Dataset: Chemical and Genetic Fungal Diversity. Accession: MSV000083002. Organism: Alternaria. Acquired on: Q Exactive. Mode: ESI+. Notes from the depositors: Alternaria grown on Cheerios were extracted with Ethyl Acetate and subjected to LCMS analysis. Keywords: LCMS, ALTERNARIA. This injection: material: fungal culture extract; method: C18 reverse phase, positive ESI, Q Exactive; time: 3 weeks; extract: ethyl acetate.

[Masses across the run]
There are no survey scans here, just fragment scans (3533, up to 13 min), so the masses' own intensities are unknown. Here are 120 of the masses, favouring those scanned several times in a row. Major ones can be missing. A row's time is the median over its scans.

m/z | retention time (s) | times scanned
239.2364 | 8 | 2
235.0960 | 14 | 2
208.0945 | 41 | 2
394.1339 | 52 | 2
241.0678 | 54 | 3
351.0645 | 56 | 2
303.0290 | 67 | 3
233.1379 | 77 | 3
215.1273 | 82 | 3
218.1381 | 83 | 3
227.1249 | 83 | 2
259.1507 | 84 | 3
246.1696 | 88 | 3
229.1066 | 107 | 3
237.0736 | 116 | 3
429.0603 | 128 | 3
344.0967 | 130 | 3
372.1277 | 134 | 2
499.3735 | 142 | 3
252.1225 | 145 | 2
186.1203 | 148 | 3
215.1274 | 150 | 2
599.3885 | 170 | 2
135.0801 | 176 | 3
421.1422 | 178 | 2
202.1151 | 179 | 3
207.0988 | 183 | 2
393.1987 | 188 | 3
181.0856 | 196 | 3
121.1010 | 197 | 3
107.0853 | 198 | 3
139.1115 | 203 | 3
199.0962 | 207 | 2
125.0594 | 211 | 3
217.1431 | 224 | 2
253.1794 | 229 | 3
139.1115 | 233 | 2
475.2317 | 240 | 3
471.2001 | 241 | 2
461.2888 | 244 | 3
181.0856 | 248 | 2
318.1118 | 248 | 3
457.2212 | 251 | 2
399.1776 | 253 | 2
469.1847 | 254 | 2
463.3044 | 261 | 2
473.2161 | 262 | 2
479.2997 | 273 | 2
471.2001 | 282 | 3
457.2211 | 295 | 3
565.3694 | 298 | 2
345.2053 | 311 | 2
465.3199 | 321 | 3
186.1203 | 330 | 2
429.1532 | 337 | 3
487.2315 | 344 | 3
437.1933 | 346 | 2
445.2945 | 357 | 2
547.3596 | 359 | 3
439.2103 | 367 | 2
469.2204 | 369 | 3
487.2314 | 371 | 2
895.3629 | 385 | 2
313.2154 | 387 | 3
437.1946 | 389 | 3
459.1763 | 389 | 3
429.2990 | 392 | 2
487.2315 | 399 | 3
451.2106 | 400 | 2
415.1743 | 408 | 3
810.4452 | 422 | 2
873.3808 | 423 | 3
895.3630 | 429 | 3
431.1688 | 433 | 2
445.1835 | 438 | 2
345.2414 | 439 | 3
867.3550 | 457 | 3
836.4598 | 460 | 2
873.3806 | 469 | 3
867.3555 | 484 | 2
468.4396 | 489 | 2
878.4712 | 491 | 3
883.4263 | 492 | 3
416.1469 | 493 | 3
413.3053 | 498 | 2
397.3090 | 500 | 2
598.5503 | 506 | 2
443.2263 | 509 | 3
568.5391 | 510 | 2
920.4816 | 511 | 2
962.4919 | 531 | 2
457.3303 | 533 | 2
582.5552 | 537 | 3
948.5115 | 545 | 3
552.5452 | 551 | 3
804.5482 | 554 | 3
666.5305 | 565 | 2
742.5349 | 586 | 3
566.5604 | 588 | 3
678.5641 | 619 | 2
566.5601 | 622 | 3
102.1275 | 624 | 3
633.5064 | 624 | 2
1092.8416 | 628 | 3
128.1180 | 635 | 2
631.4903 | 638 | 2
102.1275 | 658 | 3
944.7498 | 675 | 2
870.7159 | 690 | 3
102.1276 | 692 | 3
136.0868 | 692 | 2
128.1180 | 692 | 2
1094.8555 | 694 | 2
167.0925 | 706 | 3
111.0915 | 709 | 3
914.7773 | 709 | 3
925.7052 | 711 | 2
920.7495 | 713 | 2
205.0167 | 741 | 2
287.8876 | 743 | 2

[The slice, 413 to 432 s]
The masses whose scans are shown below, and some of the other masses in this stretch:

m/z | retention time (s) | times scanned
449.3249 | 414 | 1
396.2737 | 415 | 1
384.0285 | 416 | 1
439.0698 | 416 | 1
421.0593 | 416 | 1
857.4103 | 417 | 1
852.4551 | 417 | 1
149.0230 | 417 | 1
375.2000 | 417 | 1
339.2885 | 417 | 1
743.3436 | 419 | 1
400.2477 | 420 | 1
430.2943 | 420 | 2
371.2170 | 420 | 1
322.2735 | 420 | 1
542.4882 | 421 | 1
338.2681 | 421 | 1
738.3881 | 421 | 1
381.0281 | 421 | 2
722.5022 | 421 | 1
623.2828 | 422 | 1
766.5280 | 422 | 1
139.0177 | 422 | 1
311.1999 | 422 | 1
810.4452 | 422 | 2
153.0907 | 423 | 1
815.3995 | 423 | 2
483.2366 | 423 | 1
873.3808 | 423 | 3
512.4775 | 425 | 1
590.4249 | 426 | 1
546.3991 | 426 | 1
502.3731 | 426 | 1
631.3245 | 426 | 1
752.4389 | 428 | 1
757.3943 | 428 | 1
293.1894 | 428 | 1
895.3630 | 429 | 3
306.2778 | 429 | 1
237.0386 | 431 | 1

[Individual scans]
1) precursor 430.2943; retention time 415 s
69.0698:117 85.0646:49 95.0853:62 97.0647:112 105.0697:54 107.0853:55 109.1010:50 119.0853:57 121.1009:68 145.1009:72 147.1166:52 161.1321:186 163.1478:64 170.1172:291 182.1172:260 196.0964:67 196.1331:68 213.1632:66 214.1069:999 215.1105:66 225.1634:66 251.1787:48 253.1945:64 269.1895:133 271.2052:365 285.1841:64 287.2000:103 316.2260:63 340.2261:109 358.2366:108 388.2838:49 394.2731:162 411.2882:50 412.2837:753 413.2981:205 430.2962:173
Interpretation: C26H39NO4, [M+H]+: CCC(C)c1c(O)c(C(=O)C2C3C(C)CC(C)CC3C=CC2C2(C)OC2C)c(O)n1C or an isomer (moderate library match).
Fragment ions:
  430.2962 precursor
  412.2837 C26H38NO3+
  394.2731 C26H36NO2+
  388.2838 C24H38NO3+
  358.2366 C22H32NO3+
  340.2261 C22H30NO2+
  316.2260 C20H30NO2+
  285.1841 C19H25O2+
  225.1634 C17H21+
  214.1069 C10H16NO4+
  213.1632 C16H21+
  196.1331 C11H18NO2+
  196.0964 C10H14NO3+
  182.1172 C10H16NO2+
  170.1172 C9H16NO2+
  163.1478 C12H19+
  161.1321 C12H17+
  147.1166 C11H15+
  145.1009 C11H13+
  119.0853 C9H11+
  109.1010 C8H13+
  107.0853 C8H11+
  105.0697 C8H9+
  97.0647 C6H9O+
  95.0853 C7H11+
  69.0698 C5H9+

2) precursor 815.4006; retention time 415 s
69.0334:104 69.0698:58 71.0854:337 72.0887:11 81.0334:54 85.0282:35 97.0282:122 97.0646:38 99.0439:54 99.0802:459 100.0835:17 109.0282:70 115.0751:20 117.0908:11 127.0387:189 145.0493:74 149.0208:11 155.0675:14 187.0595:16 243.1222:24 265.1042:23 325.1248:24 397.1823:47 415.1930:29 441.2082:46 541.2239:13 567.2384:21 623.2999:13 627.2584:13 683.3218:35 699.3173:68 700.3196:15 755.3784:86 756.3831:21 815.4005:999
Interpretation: C38H64NaO17+; most likely C38H64O17 as [M+Na]+. No structure assigned. Another ion of the same compound would help confirm this.
Fragment ions:
  815.4005 precursor
  755.3784 C36H60NaO15+
  699.3173 C32H52NaO15+
  683.3218 C32H52NaO14+
  567.2384 C26H40NaO12+
  441.2082 C20H34NaO9+
  415.1930 C18H32NaO9+
  397.1823 C18H30NaO8+
  325.1248 C14H22NaO7+
  265.1042 C12H18NaO5+
  243.1222 C12H19O5+
  145.0493 C6H9O4+
  127.0387 C6H7O3+
  115.0751 C6H11O2+
  109.0282 C6H5O2+
  99.0802 C6H11O+
  99.0439 C5H7O2+
  97.0646 C6H9O+
  97.0282 C5H5O2+
  85.0282 C4H5O2+
  81.0334 C5H5O+
  71.0854 C5H11+
  69.0698 C5H9+
  69.0334 C4H5O+

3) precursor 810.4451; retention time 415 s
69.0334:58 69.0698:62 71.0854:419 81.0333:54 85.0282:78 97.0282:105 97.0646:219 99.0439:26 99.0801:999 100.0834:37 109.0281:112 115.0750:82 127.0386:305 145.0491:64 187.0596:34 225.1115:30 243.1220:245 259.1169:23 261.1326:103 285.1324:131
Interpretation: Elutes with scan 2, and together they fit one molecule, C38H64O17, as [M+Na]+ there and [M+NH4]+ here. That would make the ion C38H68NO17+.
Fragment ions:
  285.1324 C14H21O6+
  261.1326 C12H21O6+
  243.1220 C12H19O5+
  145.0491 C6H9O4+
  127.0386 C6H7O3+
  115.0750 C6H11O2+
  109.0281 C6H5O2+
  99.0801 C6H11O+
  97.0646 C6H9O+
  97.0282 C5H5O2+
  85.0282 C4H5O2+
  81.0333 C5H5O+
  71.0854 C5H11+
  69.0698 C5H9+
  69.0334 C4H5O+

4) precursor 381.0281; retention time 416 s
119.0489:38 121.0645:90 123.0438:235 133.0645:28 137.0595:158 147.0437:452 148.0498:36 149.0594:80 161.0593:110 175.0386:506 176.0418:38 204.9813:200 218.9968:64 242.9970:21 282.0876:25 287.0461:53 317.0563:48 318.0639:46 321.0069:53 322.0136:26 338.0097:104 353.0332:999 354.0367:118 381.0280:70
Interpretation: Tentative composition C18H15Cl2O5+.
Fragment ions:
  381.0280 precursor
  353.0332 C17H15Cl2O4+
  338.0097 C16H12Cl2O4+•
  321.0069 C16H11Cl2O3+
  317.0563 C17H14ClO4+
  287.0461 C16H12ClO3+
  218.9968 C9H9Cl2O2+
  204.9813 C8H7Cl2O2+
  175.0386 C10H7O3+
  161.0593 C10H9O2+
  149.0594 C9H9O2+
  147.0437 C9H7O2+
  137.0595 C8H9O2+
  123.0438 C7H7O2+
  121.0645 C8H9O+

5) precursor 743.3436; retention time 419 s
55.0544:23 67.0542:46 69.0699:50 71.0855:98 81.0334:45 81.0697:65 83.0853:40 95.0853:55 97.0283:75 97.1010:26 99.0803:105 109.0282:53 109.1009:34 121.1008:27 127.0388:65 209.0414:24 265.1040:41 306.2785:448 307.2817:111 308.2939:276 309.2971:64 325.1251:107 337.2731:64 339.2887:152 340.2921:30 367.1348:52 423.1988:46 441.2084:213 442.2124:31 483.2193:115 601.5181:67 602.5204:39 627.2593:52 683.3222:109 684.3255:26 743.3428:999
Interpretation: C34H56NaO16+; most likely C34H56O16 as [M+Na]+. No structure assigned.
Fragment ions:
  743.3428 precursor
  683.3222 C32H52NaO14+
  627.2593 C28H44NaO14+
  483.2193 C22H36NaO10+
  441.2084 C20H34NaO9+
  423.1988 C20H32NaO8+
  367.1348 C16H24NaO8+
  339.2887 C21H39O3+
  337.2731 C21H37O3+
  325.1251 C14H22NaO7+
  265.1040 C12H18NaO5+
  209.0414 C8H10NaO5+
  127.0388 C6H7O3+
  109.1009 C8H13+
  109.0282 C6H5O2+
  99.0803 C6H11O+
  97.1010 C7H13+
  97.0283 C5H5O2+
  95.0853 C7H11+
  83.0853 C6H11+
  81.0697 C6H9+
  81.0334 C5H5O+
  71.0855 C5H11+
  69.0699 C5H9+
  67.0542 C5H7+
  55.0544 C4H7+

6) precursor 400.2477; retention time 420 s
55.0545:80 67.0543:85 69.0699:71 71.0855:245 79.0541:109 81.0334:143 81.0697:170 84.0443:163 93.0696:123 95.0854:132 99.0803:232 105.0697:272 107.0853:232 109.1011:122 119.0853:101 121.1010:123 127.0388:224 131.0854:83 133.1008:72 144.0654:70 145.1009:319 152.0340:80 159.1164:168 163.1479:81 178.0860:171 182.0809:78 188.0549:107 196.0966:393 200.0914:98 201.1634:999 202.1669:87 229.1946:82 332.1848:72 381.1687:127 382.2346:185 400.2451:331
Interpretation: [M+H]+ of C24H33NO4. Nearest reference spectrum Altersetin, CC=CC=CC1C=CC2CC(C)CCC2C1(C)C(O)=C1C(=O)C(C(C)O)N=C1O; the fit is partial, so an isomer is as likely. Alternative with the same formula: CC=CC=CC1C=CC2CC(C)CCC2C1(C)C(=O)c1c(O)[nH]c(C(C)O)c1O.
Fragment ions:
  400.2451 precursor
  332.1848 C19H26NO4+
  201.1634 C15H21+
  196.0966 C10H14NO3+
  182.0809 C9H12NO3+
  178.0860 C10H12NO2+
  163.1479 C12H19+
  159.1164 C12H15+
  152.0340 C7H6NO3+
  145.1009 C11H13+
  133.1008 C10H13+
  131.0854 C10H11+
  119.0853 C9H11+
  109.1011 C8H13+
  107.0853 C8H11+
  105.0697 C8H9+
  95.0854 C7H11+
  93.0696 C7H9+
  84.0443 C4H6NO+
  81.0697 C6H9+
  79.0541 C6H7+

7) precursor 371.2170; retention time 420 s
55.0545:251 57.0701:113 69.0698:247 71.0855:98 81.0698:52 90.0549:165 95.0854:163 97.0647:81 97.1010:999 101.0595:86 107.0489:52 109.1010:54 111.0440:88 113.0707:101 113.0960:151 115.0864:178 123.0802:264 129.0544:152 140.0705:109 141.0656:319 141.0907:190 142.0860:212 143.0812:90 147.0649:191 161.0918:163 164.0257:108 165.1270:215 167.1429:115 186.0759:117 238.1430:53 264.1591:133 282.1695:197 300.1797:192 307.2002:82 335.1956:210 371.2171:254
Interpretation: Tentative composition C21H32NaO4+. Another ion of the same compound would help confirm this.
Fragment ions:
  371.2171 precursor
  167.1429 C11H19O+
  165.1270 C11H17O+
  147.0649 C6H11O4+
  141.0907 C8H13O2+
  129.0544 C6H9O3+
  123.0802 C8H11O+
  113.0960 C7H13O+
  111.0440 C6H7O2+
  109.1010 C8H13+
  107.0489 C7H7O+
  101.0595 C5H9O2+
  97.1010 C7H13+
  97.0647 C6H9O+
  95.0854 C7H11+
  81.0698 C6H9+
  71.0855 C5H11+
  69.0698 C5H9+
  57.0701 C4H9+
  55.0545 C4H7+

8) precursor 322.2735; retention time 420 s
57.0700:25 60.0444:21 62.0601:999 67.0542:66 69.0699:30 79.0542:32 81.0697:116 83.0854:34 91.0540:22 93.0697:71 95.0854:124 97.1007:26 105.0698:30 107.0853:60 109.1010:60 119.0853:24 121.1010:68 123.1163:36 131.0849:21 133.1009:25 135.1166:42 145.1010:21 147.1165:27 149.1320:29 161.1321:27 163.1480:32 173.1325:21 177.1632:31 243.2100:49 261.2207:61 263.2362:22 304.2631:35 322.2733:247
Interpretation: A weak lead: NAE 18:3, C20H35NO2, [M+H]+.
Fragment ions:
  322.2733 precursor
  261.2207 C18H29O+
  243.2100 C18H27+
  135.1166 C10H15+
  109.1010 C8H13+
  107.0853 C8H11+
  95.0854 C7H11+
  93.0697 C7H9+
  81.0697 C6H9+
  67.0542 C5H7+
  62.0601 C2H8NO+

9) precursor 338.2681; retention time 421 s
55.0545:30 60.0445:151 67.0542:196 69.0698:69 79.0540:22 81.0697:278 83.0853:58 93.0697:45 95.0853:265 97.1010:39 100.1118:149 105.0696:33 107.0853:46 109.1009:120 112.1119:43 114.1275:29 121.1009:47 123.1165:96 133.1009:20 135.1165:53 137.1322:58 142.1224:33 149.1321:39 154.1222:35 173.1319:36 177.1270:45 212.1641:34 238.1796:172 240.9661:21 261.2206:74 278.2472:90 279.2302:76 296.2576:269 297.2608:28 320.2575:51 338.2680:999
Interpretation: Ion formula C20H36NO3+; adduct and structure open.
Fragment ions:
  338.2680 precursor
  320.2575 C20H34NO2+
  296.2576 C18H34NO2+
  278.2472 C18H32NO+
  261.2206 C18H29O+
  238.1796 C14H24NO2+
  212.1641 C12H22NO2+
  177.1270 C12H17O+
  173.1319 C13H17+
  154.1222 C9H16NO+
  149.1321 C11H17+
  142.1224 C8H16NO+
  137.1322 C10H17+
  135.1165 C10H15+
  133.1009 C10H13+
  123.1165 C9H15+
  114.1275 C7H16N+
  112.1119 C7H14N+
  109.1009 C8H13+
  107.0853 C8H11+
  105.0696 C8H9+
  100.1118 C6H14N+
  97.1010 C7H13+
  95.0853 C7H11+
  93.0697 C7H9+
  83.0853 C6H11+
  81.0697 C6H9+
  79.0540 C6H7+
  69.0698 C5H9+
  67.0542 C5H7+
  60.0445 C2H6NO+
  55.0545 C4H7+

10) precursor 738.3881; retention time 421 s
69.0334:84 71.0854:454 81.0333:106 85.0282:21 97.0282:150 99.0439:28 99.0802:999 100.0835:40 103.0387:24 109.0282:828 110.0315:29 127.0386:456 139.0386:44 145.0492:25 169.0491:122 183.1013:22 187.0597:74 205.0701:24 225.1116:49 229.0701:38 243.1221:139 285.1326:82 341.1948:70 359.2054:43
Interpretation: Comes out with scan 5, and together they fit one molecule, C34H56O16, as [M+Na]+ there and [M+NH4]+ here. The ion is then C34H60NO16+.
Fragment ions:
  359.2054 C18H31O7+
  341.1948 C18H29O6+
  285.1326 C14H21O6+
  243.1221 C12H19O5+
  225.1116 C12H17O4+
  187.0597 C8H11O5+
  169.0491 C8H9O4+
  139.0386 C7H7O3+
  127.0386 C6H7O3+
  109.0282 C6H5O2+
  99.0802 C6H11O+
  97.0282 C5H5O2+
  81.0333 C5H5O+
  71.0854 C5H11+
  69.0334 C4H5O+

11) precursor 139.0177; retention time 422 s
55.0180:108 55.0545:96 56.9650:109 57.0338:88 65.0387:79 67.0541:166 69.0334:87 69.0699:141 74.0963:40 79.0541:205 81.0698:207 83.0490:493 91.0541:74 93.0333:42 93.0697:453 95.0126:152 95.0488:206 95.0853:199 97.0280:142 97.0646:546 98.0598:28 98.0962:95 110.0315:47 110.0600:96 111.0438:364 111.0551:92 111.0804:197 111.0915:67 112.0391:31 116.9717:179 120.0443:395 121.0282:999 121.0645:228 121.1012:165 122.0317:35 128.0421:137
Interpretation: Fragments with one fitting formula: 65.0387 C5H5+, 57.0338 C3H5O+, 55.0545 C4H7+. No formula scored well. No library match.

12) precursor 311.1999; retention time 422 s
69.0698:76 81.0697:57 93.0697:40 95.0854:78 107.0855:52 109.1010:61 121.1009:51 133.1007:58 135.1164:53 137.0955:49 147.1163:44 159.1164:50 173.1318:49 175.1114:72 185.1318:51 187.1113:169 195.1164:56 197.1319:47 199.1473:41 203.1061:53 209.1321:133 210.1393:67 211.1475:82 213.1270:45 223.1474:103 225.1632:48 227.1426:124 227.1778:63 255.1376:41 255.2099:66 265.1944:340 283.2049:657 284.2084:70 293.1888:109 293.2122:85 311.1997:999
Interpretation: Ion formula C21H27O2+; adduct and structure open.
Fragment ions:
  311.1997 precursor
  293.1888 C21H25O+
  283.2049 C20H27O+
  265.1944 C20H25+
  255.2099 C19H27+
  255.1376 C17H19O2+
  227.1426 C16H19O+
  225.1632 C17H21+
  223.1474 C17H19+
  213.1270 C15H17O+
  211.1475 C16H19+
  210.1393 C16H18+•
  209.1321 C16H17+
  203.1061 C13H15O2+
  199.1473 C15H19+
  197.1319 C15H17+
  195.1164 C15H15+
  187.1113 C13H15O+
  185.1318 C14H17+
  175.1114 C12H15O+
  173.1318 C13H17+
  159.1164 C12H15+
  147.1163 C11H15+
  137.0955 C9H13O+
  135.1164 C10H15+
  133.1007 C10H13+
  109.1010 C8H13+
  107.0855 C8H11+
  95.0854 C7H11+
  93.0697 C7H9+
  81.0697 C6H9+
  69.0698 C5H9+

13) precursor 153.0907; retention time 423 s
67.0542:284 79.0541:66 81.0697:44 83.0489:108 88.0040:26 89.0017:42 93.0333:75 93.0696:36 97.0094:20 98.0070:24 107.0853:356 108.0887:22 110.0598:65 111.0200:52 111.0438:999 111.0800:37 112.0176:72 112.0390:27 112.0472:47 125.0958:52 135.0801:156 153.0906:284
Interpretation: Ion formula C9H13O2+; adduct and structure open. May be an in-source fragment.
Fragment ions:
  153.0906 precursor
  135.0801 C9H11O+
  125.0958 C8H13O+
  111.0438 C6H7O2+
  107.0853 C8H11+
  93.0333 C6H5O+
  83.0489 C5H7O+
  81.0697 C6H9+
  79.0541 C6H7+
  67.0542 C5H7+

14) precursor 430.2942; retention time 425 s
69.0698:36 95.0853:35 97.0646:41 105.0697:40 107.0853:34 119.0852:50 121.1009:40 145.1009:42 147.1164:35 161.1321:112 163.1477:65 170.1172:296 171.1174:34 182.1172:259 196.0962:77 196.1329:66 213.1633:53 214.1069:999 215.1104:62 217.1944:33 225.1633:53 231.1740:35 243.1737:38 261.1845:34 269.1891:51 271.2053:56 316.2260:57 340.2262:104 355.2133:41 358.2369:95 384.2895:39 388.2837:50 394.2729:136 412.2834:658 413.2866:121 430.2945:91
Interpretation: Level 2: C26H39NO4 | [M+H]+ | CC1OC1(C)C1C=CC2CC(C)CC(C)C2C1C(=O)c1c(O)c(C(C)CC)n(C)c1O Isomers are not excluded.
Fragment ions:
  430.2945 precursor
  412.2834 C26H38NO3+
  394.2729 C26H36NO2+
  388.2837 C24H38NO3+
  384.2895 C25H38NO2+
  358.2369 C22H32NO3+
  340.2262 C22H30NO2+
  316.2260 C20H30NO2+
  261.1845 C17H25O2+
  243.1737 C17H23O+
  231.1740 C16H23O+
  225.1633 C17H21+
  217.1944 C16H25+
  214.1069 C10H16NO4+
  213.1633 C16H21+
  196.1329 C11H18NO2+
  196.0962 C10H14NO3+
  182.1172 C10H16NO2+
  171.1174 C13H15+
  170.1172 C9H16NO2+
  163.1477 C12H19+
  161.1321 C12H17+
  147.1164 C11H15+
  145.1009 C11H13+
  119.0852 C9H11+
  107.0853 C8H11+
  105.0697 C8H9+
  97.0646 C6H9O+
  95.0853 C7H11+
  69.0698 C5H9+

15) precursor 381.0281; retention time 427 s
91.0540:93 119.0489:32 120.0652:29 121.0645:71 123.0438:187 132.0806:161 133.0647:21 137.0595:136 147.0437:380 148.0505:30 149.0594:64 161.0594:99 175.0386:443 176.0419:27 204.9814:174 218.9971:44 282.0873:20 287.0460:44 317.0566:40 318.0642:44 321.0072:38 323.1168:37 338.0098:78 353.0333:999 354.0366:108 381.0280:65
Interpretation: Tentative composition C18H15Cl2O5+.
Fragment ions:
  381.0280 precursor
  353.0333 C17H15Cl2O4+
  287.0460 C16H12ClO3+
  218.9971 C9H9Cl2O2+
  204.9814 C8H7Cl2O2+
  175.0386 C10H7O3+
  161.0594 C10H9O2+
  149.0594 C9H9O2+
  147.0437 C9H7O2+
  137.0595 C8H9O2+
  123.0438 C7H7O2+
  121.0645 C8H9O+
  91.0540 C7H7+

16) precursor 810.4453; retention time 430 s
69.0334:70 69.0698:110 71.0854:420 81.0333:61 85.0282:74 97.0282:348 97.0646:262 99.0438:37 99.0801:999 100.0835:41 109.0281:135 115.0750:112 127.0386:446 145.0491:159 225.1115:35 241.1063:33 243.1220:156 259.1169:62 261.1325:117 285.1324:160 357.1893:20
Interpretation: This mass peaks at the same time as that of scan 2, and together they fit one molecule, C38H64O17, as [M+Na]+ there and [M+NH4]+ here. The ion is then C38H68NO17+.
Fragment ions:
  285.1324 C14H21O6+
  261.1325 C12H21O6+
  259.1169 C12H19O6+
  243.1220 C12H19O5+
  145.0491 C6H9O4+
  127.0386 C6H7O3+
  115.0750 C6H11O2+
  109.0281 C6H5O2+
  99.0801 C6H11O+
  97.0646 C6H9O+
  97.0282 C5H5O2+
  85.0282 C4H5O2+
  81.0333 C5H5O+
  71.0854 C5H11+
  69.0698 C5H9+
  69.0334 C4H5O+

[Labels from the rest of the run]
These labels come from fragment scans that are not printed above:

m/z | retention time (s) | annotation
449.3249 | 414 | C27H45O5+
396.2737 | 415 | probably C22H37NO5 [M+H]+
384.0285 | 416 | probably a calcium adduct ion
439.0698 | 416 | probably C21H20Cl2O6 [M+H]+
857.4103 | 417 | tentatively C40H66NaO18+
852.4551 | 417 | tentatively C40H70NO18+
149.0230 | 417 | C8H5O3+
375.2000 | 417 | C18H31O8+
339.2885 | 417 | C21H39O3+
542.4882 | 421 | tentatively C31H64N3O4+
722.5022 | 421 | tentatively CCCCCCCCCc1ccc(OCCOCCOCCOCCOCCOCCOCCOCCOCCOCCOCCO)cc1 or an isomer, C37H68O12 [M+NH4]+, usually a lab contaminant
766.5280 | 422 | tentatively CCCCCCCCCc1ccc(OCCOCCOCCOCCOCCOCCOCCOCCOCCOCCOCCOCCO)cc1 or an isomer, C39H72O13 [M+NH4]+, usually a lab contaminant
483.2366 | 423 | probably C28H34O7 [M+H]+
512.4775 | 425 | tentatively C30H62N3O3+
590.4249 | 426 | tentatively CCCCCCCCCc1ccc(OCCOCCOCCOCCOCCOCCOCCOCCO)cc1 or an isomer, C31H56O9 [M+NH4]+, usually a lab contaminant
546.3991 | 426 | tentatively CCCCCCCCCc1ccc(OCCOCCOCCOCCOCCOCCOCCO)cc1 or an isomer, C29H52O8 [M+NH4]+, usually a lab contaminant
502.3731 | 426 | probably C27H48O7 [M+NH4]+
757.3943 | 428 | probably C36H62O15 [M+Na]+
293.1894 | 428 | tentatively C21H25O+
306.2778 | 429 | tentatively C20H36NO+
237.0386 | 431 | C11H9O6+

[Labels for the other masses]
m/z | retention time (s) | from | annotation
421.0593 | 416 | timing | probably [M+H-H2O]+ of the molecule that gives 439.0698 (C21H20Cl2O6)
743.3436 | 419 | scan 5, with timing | probably [M+Na]+ of the molecule that gives 738.3881 (C34H56O16)
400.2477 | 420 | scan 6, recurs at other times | tentatively Altersetin or an isomer, C24H33NO4 [M+H]+ (perhaps background, or a peak's tail)
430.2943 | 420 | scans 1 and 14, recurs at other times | putatively CCC(C)c1c(O)c(C(=O)C2C3C(C)CC(C)CC3C=CC2C2(C)OC2C)c(O)n1C, C26H39NO4 [M+H]+ (perhaps background, or a peak's tail)
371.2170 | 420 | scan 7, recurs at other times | tentatively C21H32NaO4+ (perhaps background, or a peak's tail)
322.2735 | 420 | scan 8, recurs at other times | tentatively NAE 18:3, C20H35NO2 [M+H]+ (perhaps background, or a peak's tail)
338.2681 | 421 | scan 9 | C20H36NO3+
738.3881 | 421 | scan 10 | probably C34H56O16 [M+NH4]+
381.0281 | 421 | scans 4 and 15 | tentatively C18H15Cl2O5+
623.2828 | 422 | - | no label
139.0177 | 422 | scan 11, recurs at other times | no label (perhaps background, or a peak's tail)
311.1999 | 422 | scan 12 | C21H27O2+
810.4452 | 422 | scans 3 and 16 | probably C38H64O17 [M+NH4]+
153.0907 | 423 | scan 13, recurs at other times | C9H13O2+ (perhaps background, or a peak's tail)
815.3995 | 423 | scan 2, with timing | probably [M+Na]+ of the molecule that gives 810.4452 (C38H64O17)
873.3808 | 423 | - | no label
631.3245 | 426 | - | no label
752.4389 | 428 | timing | probably [M+NH4]+ of the molecule that gives 757.3943 (C36H62O15)
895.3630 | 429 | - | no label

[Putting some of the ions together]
- At 416 s, 2 masses probably come from one molecule, C21H20Cl2O6: 439.0698 [M+H]+ and 421.0593 [M+H-H2O]+.
- At 421 s, 2 masses probably come from one molecule, C34H56O16: 738.3881 [M+NH4]+ and 743.3436 [M+Na]+.
- At 422 s, 2 masses probably come from one molecule, C38H64O17: 810.4452 [M+NH4]+ and 815.3995 [M+Na]+.
- At 428 s, 2 masses probably come from one molecule, C36H62O15: 757.3943 [M+Na]+ and 752.4389 [M+NH4]+.